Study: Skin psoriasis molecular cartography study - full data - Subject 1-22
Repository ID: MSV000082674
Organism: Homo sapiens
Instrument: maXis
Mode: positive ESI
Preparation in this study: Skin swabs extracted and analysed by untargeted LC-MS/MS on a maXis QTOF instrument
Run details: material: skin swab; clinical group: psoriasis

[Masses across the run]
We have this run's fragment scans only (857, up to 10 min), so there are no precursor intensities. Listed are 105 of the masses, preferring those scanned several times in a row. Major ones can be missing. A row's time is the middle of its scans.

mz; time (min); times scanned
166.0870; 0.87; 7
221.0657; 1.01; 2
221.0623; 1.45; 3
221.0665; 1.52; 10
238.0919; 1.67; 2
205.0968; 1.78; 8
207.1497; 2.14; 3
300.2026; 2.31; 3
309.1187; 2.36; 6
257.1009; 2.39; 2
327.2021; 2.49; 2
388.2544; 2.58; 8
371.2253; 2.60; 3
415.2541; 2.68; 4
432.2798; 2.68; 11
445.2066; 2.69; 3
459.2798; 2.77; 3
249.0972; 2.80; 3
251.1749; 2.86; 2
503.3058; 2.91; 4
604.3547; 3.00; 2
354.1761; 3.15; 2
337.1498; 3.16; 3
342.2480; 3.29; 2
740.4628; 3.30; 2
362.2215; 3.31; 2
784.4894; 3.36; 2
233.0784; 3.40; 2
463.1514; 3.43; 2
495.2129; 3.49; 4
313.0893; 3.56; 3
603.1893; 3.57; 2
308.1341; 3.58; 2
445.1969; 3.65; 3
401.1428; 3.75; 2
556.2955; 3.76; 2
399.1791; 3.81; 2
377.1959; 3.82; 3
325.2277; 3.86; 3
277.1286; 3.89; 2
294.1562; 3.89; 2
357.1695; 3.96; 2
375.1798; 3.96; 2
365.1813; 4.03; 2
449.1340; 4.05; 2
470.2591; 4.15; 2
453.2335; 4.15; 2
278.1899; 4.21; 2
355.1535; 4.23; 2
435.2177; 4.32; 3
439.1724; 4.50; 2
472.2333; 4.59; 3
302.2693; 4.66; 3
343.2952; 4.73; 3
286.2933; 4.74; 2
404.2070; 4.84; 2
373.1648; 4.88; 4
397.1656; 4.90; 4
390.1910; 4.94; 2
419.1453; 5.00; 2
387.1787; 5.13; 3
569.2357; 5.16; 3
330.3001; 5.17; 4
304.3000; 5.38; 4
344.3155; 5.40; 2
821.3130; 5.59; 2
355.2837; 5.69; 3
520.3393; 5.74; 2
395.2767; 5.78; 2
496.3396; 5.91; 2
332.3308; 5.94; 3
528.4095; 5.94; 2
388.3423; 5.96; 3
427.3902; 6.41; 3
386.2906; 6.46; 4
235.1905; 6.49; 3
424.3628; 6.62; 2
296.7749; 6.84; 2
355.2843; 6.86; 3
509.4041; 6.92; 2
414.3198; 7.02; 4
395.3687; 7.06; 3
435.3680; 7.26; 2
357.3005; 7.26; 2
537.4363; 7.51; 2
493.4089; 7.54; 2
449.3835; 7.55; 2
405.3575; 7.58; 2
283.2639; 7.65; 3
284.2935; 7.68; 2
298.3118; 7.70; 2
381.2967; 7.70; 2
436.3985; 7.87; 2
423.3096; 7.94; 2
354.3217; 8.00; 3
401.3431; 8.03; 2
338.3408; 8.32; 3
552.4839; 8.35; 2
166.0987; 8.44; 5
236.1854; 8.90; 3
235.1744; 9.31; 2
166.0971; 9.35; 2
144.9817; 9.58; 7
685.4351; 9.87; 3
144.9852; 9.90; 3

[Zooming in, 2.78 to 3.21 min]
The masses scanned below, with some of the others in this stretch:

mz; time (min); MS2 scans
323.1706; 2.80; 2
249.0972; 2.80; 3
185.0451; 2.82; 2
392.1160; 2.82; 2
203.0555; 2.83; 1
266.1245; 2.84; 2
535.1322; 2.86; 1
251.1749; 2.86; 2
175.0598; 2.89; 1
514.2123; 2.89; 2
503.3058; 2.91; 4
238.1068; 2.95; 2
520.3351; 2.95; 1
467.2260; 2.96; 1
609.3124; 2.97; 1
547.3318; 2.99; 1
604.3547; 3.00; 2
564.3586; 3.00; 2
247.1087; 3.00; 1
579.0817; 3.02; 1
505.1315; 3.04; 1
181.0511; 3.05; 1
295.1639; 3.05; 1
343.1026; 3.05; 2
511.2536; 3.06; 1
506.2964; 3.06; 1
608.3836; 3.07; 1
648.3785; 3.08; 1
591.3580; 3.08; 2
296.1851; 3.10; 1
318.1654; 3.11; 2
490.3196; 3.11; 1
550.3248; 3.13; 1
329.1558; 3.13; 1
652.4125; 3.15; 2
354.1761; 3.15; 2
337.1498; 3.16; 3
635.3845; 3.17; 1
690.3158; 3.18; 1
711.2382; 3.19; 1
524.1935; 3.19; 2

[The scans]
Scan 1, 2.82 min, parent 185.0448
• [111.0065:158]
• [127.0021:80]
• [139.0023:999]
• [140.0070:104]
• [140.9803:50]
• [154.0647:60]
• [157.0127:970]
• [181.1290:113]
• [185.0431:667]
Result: Ion C8H9O5+, likely [M+H]+ of C8H8O5; structure open. Confidence 0.75.
Fragment ions:
  185.0431 = C8H9O5+ (precursor)
  157.0127 = C6H5O5+
  127.0021 = C5H3O4+
  111.0065 = C5H3O3+

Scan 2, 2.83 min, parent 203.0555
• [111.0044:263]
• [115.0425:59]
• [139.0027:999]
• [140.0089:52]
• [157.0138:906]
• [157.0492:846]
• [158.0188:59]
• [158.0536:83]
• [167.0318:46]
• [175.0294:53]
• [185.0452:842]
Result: Composition C8H11O6+; not identified further. Confidence 1.00.
Fragment ions:
  185.0452 = C8H9O5+
  157.0492 = C7H9O4+
  157.0138 = C6H5O5+

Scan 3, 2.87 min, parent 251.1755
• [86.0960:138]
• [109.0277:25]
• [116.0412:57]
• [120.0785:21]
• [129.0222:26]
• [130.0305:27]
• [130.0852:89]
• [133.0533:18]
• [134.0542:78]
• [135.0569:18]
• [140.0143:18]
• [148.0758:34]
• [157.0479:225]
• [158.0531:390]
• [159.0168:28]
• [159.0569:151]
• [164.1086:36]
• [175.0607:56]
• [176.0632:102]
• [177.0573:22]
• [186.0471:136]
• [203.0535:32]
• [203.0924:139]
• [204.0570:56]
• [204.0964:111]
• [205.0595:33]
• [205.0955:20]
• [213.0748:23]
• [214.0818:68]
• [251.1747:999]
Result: Best ion formula, uncertain: C14H23N2O2+. This scan alone may not settle the call. Some main peaks are unassigned, so the spectrum may be mixed.

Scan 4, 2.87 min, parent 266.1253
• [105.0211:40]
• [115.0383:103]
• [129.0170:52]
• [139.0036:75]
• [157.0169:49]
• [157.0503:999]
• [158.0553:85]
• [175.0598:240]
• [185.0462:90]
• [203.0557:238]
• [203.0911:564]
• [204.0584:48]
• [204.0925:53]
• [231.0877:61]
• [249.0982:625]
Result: Ion C10H20NO7+, likely [M+NH4]+ of C10H16O7; structure open. Confidence 0.98. Class: Carboxylic acids and derivatives.
Fragment ions:
  249.0982 = C10H17O7+
  231.0877 = C10H15O6+
  203.0911 = C9H15O5+
  203.0557 = C8H11O6+
  175.0598 = C7H11O5+
  157.0503 = C7H9O4+
  115.0383 = C5H7O3+
Candidates for C10H16O7 [M+NH4]+, with the chance of each:
  CCOC(=O)CC(O)(CC(=O)OCC)C(=O)O 0.16
  5-ethoxy-3-ethoxycarbonyl-3-hydroxy-5-oxopentanoic acid, CCOC(=O)CC(O)(CC(=O)O)C(=O)OCC 0.16
  3-ethoxy-3-ethoxycarbonylpentanedioic acid, CCOC(=O)C(CC(=O)O)(CC(=O)O)OCC 0.03
  not listed 0.65

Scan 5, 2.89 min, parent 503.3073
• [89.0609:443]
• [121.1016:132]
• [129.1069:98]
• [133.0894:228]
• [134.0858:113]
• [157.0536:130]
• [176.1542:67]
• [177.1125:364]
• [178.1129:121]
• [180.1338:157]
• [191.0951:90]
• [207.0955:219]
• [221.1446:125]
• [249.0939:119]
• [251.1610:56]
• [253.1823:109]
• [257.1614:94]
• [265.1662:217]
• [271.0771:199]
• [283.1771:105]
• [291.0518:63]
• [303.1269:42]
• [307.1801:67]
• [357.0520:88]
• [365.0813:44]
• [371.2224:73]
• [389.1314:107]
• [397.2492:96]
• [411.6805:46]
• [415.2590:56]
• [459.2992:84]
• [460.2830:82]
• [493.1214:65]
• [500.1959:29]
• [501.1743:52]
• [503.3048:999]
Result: [M+H]+ of C22H46O12, probably undecaethylene glycol, OCCOCCOCCOCCOCCOCCOCCOCCOCCOCCOCCO.

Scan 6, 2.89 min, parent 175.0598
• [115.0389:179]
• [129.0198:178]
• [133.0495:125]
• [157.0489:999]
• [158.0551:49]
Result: Composition C7H11O5+; not identified further. Confidence 0.98.
Fragment ions:
  157.0489 = C7H9O4+
  133.0495 = C5H9O4+
  115.0389 = C5H7O3+

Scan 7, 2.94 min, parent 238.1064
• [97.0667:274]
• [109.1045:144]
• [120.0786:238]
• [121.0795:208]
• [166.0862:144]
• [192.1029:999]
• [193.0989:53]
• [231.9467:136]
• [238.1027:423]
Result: Tentatively N-lactoyl-phenylalanine, CC(O)C(=O)NC(Cc1ccccc1)C(=O)O (C12H15NO4, [M+H]+). Confidence 0.57. Class: Carboxylic acids and derivatives. This scan alone may not settle the call.
Fragment ions:
  192.1029 = C11H14NO2+
  166.0862 = C9H12NO2+
Candidates for C12H15NO4 [M+H]+, with the chance of each:
  N-lactoyl-phenylalanine, CC(O)C(=O)NC(Cc1ccccc1)C(=O)O 0.57
  3-hydroxypropionyl phenylalanine, O=C(CCO)NC(Cc1ccccc1)C(=O)O 0.06
  not listed 0.37

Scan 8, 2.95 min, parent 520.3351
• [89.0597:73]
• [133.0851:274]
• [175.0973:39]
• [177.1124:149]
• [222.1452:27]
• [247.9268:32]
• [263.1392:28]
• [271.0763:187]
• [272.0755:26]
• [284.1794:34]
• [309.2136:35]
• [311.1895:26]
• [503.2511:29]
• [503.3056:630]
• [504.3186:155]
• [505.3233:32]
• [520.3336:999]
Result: Comes out with scan 5, and together they fit one molecule, C22H46O12, as [M+H]+ there and [M+NH4]+ here. [M+NH4]+ of C22H46O12, probably undecaethylene glycol, OCCOCCOCCOCCOCCOCCOCCOCCOCCOCCOCCO. Confidence 0.79. Class: Organooxygen compounds.
Fragment ions:
  520.3336 = C22H50NO12+ (precursor)
  503.3056 = C22H47O12+
  177.1124 = C8H17O4+
  175.0973 = C8H15O4+
  133.0851 = C6H13O3+
  89.0597 = C4H9O2+
Candidates for C22H46O12 [M+NH4]+, with the chance of each:
  undecaethylene glycol, OCCOCCOCCOCCOCCOCCOCCOCCOCCOCCOCCO 0.79
  not listed 0.21

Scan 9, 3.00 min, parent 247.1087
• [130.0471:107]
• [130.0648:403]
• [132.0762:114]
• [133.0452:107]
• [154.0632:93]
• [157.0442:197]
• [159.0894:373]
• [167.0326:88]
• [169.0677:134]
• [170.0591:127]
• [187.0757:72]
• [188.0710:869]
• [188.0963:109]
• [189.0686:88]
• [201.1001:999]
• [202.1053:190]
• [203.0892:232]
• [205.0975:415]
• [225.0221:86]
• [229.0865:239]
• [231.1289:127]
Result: Best ion formula, uncertain: C13H20KO2+. Another ion of the same compound would help confirm this. Some main peaks are unassigned, so the spectrum may be mixed.

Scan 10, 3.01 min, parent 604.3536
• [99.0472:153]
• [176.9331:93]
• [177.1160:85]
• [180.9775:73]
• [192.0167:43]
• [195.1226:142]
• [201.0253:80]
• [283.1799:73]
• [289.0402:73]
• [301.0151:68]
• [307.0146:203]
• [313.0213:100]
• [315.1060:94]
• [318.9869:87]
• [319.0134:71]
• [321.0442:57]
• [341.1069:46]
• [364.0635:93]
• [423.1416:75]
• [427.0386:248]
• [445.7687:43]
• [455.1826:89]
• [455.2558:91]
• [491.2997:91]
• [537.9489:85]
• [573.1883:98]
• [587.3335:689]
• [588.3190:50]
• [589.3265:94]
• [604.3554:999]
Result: Composition C26H54NO14+; not identified further. This scan alone may not settle the call.

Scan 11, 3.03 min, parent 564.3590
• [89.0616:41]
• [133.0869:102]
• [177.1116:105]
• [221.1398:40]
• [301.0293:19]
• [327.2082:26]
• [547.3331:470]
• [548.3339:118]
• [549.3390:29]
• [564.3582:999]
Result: [M+NH4]+ of C24H50O13, probably dodecaethylene glycol, OCCOCCOCCOCCOCCOCCOCCOCCOCCOCCOCCOCCO. Confidence 0.80. Class: Organooxygen compounds.
Fragment ions:
  564.3582 = C24H54NO13+ (precursor)
  547.3331 = C24H51O13+
  221.1398 = C10H21O5+
  177.1116 = C8H17O4+
  133.0869 = C6H13O3+
Candidates for C24H50O13 [M+NH4]+, with the chance of each:
  dodecaethylene glycol, OCCOCCOCCOCCOCCOCCOCCOCCOCCOCCOCCOCCO 0.80
  not listed 0.20

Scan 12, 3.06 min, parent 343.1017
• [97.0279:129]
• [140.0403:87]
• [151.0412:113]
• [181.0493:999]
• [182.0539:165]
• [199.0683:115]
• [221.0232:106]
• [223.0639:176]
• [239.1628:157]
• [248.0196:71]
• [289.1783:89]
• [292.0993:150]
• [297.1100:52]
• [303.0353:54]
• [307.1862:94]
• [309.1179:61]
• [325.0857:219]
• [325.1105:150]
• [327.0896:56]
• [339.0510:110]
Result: Composition C15H19O9+; not identified further. This scan alone may not settle the call. Some main peaks are unassigned, so the spectrum may be mixed.

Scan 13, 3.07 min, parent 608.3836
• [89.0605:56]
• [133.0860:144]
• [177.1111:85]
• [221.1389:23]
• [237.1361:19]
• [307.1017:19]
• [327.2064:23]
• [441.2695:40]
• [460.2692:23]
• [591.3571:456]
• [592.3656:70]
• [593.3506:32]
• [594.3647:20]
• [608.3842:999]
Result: Tentatively HO-PEG13-OH, OCCOCCOCCOCCOCCOCCOCCOCCOCCOCCOCCOCCOCCO (C26H54O14, [M+NH4]+). Confidence 0.64. Class: Organooxygen compounds.
Fragment ions:
  608.3842 = C26H58NO14+ (precursor)
  591.3571 = C26H55O14+
  307.1017 = C12H19O9+
  221.1389 = C10H21O5+
  177.1111 = C8H17O4+
  133.0860 = C6H13O3+
  89.0605 = C4H9O2+
Candidates for C26H54O14 [M+NH4]+, with the chance of each:
  HO-PEG13-OH, OCCOCCOCCOCCOCCOCCOCCOCCOCCOCCOCCOCCOCCO 0.64
  not listed 0.36

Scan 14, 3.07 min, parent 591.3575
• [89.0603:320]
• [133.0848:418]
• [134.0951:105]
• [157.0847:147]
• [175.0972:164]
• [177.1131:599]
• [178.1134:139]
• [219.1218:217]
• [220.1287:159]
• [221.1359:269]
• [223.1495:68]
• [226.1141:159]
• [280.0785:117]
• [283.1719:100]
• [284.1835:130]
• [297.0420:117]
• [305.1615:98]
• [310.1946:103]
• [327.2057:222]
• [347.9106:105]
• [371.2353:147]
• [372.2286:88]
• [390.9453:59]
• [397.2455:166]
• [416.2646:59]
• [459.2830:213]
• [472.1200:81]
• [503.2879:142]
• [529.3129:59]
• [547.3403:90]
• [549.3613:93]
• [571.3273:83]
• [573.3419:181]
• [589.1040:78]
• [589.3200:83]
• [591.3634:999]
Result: Appears at about the same time as scan 13, and the two masses fit one molecule, C26H54O14, as [M+NH4]+ there and [M+H]+ here. [M+H]+ of C26H54O14, probably HO-PEG13-OH, OCCOCCOCCOCCOCCOCCOCCOCCOCCOCCOCCOCCOCCO. Confidence 0.83.
Fragment ions:
  591.3634 = C26H55O14+ (precursor)
  503.2879 = C25H43O10+
  459.2830 = C20H43O11+
  397.2455 = C18H37O9+
  310.1946 = C21H26O2+•
  305.1615 = C14H25O7+
  223.1495 = C17H19+
  219.1218 = C10H19O5+
  177.1131 = C8H17O4+
  175.0972 = C8H15O4+
  133.0848 = C6H13O3+
  89.0603 = C4H9O2+
Candidates for C26H54O14 [M+H]+, with the chance of each:
  HO-PEG13-OH, OCCOCCOCCOCCOCCOCCOCCOCCOCCOCCOCCOCCOCCO 0.83
  not listed 0.17

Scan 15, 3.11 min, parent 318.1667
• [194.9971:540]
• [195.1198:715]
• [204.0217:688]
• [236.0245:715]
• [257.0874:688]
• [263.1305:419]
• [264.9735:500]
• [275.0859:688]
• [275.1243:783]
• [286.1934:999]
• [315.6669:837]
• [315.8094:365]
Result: Best ion formula, uncertain: C16H25NNaO4+. Another ion of the same compound would help confirm this. Some main peaks are unassigned, so the spectrum may be mixed.

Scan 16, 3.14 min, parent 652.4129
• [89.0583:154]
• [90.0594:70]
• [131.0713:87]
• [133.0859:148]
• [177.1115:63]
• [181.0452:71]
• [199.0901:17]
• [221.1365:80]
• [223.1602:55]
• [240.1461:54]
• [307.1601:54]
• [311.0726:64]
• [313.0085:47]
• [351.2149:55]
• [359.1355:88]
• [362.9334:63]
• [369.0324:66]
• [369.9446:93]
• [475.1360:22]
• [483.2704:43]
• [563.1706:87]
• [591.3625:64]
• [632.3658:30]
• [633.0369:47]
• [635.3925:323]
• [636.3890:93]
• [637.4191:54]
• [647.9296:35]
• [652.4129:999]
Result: Best ion formula, uncertain: C28H62NO15+. This scan alone may not settle the call.

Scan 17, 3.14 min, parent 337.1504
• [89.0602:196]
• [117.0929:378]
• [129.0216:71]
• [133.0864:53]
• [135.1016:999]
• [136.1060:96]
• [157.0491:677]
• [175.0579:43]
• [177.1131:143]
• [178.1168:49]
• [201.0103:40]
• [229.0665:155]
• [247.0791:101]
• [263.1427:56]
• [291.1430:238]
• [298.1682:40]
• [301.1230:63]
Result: Best ion formula, uncertain: C14H25O9+. Another ion of the same compound would help confirm this. Confidence 0.76.
Fragment ions:
  291.1430 = C13H23O7+
  177.1131 = C8H17O4+
  157.0491 = C7H9O4+
  135.1016 = C6H15O3+
  133.0864 = C6H13O3+
  89.0602 = C4H9O2+

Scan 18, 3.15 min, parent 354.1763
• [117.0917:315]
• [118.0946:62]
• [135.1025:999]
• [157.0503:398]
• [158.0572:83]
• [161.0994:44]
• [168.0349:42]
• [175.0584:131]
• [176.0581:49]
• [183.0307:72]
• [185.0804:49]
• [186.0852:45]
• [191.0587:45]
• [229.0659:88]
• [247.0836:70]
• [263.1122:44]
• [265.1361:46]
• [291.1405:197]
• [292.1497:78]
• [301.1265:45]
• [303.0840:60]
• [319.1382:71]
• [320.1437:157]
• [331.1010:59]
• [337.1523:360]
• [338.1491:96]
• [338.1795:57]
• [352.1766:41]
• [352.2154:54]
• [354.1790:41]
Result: Ion C14H28NO9+, likely [M+NH4]+ of C14H24O9; structure open. Confidence 0.90. Class: Carboxylic acids and derivatives.
Fragment ions:
  319.1382 = C14H23O8+
  301.1265 = C14H21O7+
  263.1122 = C11H19O7+
  185.0804 = C9H13O4+
  157.0503 = C7H9O4+
  135.1025 = C6H15O3+
  117.0917 = C6H13O2+
Candidates for C14H24O9 [M+NH4]+, with the chance of each:
  CCOCCOCCOC(=O)CC(O)(CC(=O)OCC)C(=O)O 0.49
  not listed 0.51

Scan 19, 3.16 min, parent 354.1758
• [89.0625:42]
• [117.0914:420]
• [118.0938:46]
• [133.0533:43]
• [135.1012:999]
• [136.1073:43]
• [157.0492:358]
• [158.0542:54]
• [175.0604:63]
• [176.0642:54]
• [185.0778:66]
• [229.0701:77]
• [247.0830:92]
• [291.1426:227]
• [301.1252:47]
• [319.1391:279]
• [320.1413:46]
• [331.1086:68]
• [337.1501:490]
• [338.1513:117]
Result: Ion C14H28NO9+, likely [M+NH4]+ of C14H24O9; structure open. Confidence 0.92. Class: Carboxylic acids and derivatives.
Fragment ions:
  337.1501 = C14H25O9+
  319.1391 = C14H23O8+
  291.1426 = C13H23O7+
  175.0604 = C7H11O5+
  157.0492 = C7H9O4+
  135.1012 = C6H15O3+
  117.0914 = C6H13O2+
Candidates for C14H24O9 [M+NH4]+, with the chance of each:
  CCOCCOCCOC(=O)CC(O)(CC(=O)OCC)C(=O)O 0.49
  not listed 0.51

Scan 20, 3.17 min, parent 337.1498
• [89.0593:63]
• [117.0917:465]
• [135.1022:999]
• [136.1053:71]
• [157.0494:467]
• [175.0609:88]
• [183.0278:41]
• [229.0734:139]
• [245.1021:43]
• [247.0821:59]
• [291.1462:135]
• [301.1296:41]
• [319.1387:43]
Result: Comes out with scan 18, and together they fit one molecule, C14H24O9, as [M+NH4]+ there and [M+H]+ here. [M+H]+ of C14H24O9, probably CCOCCOCCOC(=O)CC(O)(CC(=O)OCC)C(=O)O. Confidence 0.72. Class: Carboxylic acids and derivatives.
Fragment ions:
  319.1387 = C14H23O8+
  301.1296 = C14H21O7+
  291.1462 = C13H23O7+
  247.0821 = C10H15O7+
  245.1021 = C11H17O6+
  183.0278 = C8H7O5+
  175.0609 = C7H11O5+
  157.0494 = C7H9O4+
  135.1022 = C6H15O3+
  117.0917 = C6H13O2+
  89.0593 = C4H9O2+
Candidates for C14H24O9 [M+H]+, with the chance of each:
  CCOCCOCCOC(=O)CC(O)(CC(=O)OCC)C(=O)O 0.72
  not listed 0.28

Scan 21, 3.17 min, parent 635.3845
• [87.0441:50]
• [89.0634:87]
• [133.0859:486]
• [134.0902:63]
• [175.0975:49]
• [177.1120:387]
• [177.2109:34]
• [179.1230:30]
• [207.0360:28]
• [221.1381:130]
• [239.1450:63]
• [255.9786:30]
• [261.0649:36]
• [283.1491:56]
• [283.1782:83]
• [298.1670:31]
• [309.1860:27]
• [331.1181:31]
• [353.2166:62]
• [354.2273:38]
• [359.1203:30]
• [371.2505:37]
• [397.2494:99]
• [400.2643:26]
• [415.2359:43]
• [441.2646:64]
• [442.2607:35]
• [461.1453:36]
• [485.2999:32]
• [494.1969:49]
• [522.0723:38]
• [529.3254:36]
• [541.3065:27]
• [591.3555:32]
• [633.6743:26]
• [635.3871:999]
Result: [M+H]+ of C28H58O15, probably HO-PEG14-OH, OCCOCCOCCOCCOCCOCCOCCOCCOCCOCCOCCOCCOCCOCCO. Confidence 0.82. Class: Organooxygen compounds.
Fragment ions:
  635.3871 = C28H59O15+ (precursor)
  591.3555 = C26H55O14+
  529.3254 = C24H49O12+
  353.2166 = C16H33O8+
  331.1181 = C18H19O6+
  309.1860 = C21H25O2+
  283.1491 = C22H19+
  239.1450 = C17H19O+
  221.1381 = C10H21O5+
  177.1120 = C8H17O4+
  175.0975 = C8H15O4+
  133.0859 = C6H13O3+
  87.0441 = C4H7O2+
Candidates for C28H58O15 [M+H]+, with the chance of each:
  HO-PEG14-OH, OCCOCCOCCOCCOCCOCCOCCOCCOCCOCCOCCOCCOCCOCCO 0.82
  not listed 0.18

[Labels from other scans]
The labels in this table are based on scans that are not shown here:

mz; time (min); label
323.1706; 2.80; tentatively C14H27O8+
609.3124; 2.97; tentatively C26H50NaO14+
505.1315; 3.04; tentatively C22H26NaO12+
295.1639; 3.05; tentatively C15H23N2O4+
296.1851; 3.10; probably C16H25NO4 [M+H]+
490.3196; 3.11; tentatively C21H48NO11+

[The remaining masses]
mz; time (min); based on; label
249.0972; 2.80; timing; probably [M+H]+ of the molecule that gives 266.1245 (C10H16O7)
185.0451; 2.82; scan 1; probably C8H8O5 [M+H]+
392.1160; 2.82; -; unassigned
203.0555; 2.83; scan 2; C8H11O6+
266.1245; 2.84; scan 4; probably C10H16O7 [M+NH4]+
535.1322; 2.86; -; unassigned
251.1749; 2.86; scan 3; tentatively C14H23N2O2+ (the spectrum may be mixed)
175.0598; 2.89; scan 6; C7H11O5+
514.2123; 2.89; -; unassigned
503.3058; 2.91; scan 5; likely undecaethylene glycol, C22H46O12 [M+H]+, usually a lab contaminant
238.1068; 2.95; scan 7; tentatively N-lactoyl-phenylalanine, C12H15NO4 [M+H]+
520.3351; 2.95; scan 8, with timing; probably [M+NH4]+ of the molecule that gives 503.3058 (likely undecaethylene glycol), usually a lab contaminant
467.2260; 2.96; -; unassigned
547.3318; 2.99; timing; probably [M+H]+ of the molecule that gives 564.3586 (likely dodecaethylene glycol), usually a lab contaminant
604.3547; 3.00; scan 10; probably C26H54NO14+
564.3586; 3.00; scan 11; likely dodecaethylene glycol, C24H50O13 [M+NH4]+, usually a lab contaminant
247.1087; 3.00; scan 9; tentatively C13H20KO2+ (the spectrum may be mixed)
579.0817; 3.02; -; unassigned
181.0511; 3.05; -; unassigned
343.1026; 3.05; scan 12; probably C15H19O9+ (the spectrum may be mixed)
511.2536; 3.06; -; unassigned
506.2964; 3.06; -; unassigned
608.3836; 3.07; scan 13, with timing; probably [M+NH4]+ of the molecule that gives 591.3580 (likely HO-PEG13-OH), usually a lab contaminant
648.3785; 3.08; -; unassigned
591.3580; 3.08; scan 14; likely HO-PEG13-OH, C26H54O14 [M+H]+, usually a lab contaminant
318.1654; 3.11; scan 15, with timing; probably [M+Na]+ of the molecule that gives 296.1851 (C16H25NO4)
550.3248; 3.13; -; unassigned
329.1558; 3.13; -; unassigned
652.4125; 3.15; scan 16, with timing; probably [M+NH4]+ of the molecule that gives 635.3845 (likely HO-PEG14-OH), usually a lab contaminant
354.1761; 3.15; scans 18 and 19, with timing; probably [M+NH4]+ of the molecule that gives 337.1498 (likely CCOCCOCCOC(=O)CC(O)(CC(=O)OCC)C(=O)O)
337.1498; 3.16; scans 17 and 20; likely CCOCCOCCOC(=O)CC(O)(CC(=O)OCC)C(=O)O, C14H24O9 [M+H]+
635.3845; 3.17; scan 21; likely HO-PEG14-OH, C28H58O15 [M+H]+, usually a lab contaminant
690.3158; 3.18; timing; probably [2M+NH4]+ of the molecule that gives 337.1498 (likely CCOCCOCCOC(=O)CC(O)(CC(=O)OCC)C(=O)O)
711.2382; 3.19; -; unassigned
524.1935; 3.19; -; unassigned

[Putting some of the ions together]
- At 2.84 min, 2 masses probably come from one molecule, C10H16O7: 266.1245 [M+NH4]+ and 249.0972 [M+H]+.
- At 2.91 min, 2 masses probably come from one molecule, likely undecaethylene glycol (C22H46O12), usually a lab contaminant: 503.3058 [M+H]+ and 520.3351 [M+NH4]+.
- At 3.00 min, 2 masses probably come from one molecule, likely dodecaethylene glycol (C24H50O13), usually a lab contaminant: 564.3586 [M+NH4]+ and 547.3318 [M+H]+.
- At 3.08 min, 2 masses probably come from one molecule, likely HO-PEG13-OH (C26H54O14), usually a lab contaminant: 591.3580 [M+H]+ and 608.3836 [M+NH4]+.
- At 3.10 min, 2 masses probably come from one molecule, C16H25NO4: 296.1851 [M+H]+ and 318.1654 [M+Na]+.
- At 3.16 min, 3 masses probably come from one molecule, likely CCOCCOCCOC(=O)CC(O)(CC(=O)OCC)C(=O)O (C14H24O9): 337.1498 [M+H]+, 354.1761 [M+NH4]+ and 690.3158 [2M+NH4]+.
- At 3.17 min, 2 masses probably come from one molecule, likely HO-PEG14-OH (C28H58O15), usually a lab contaminant: 635.3845 [M+H]+ and 652.4125 [M+NH4]+.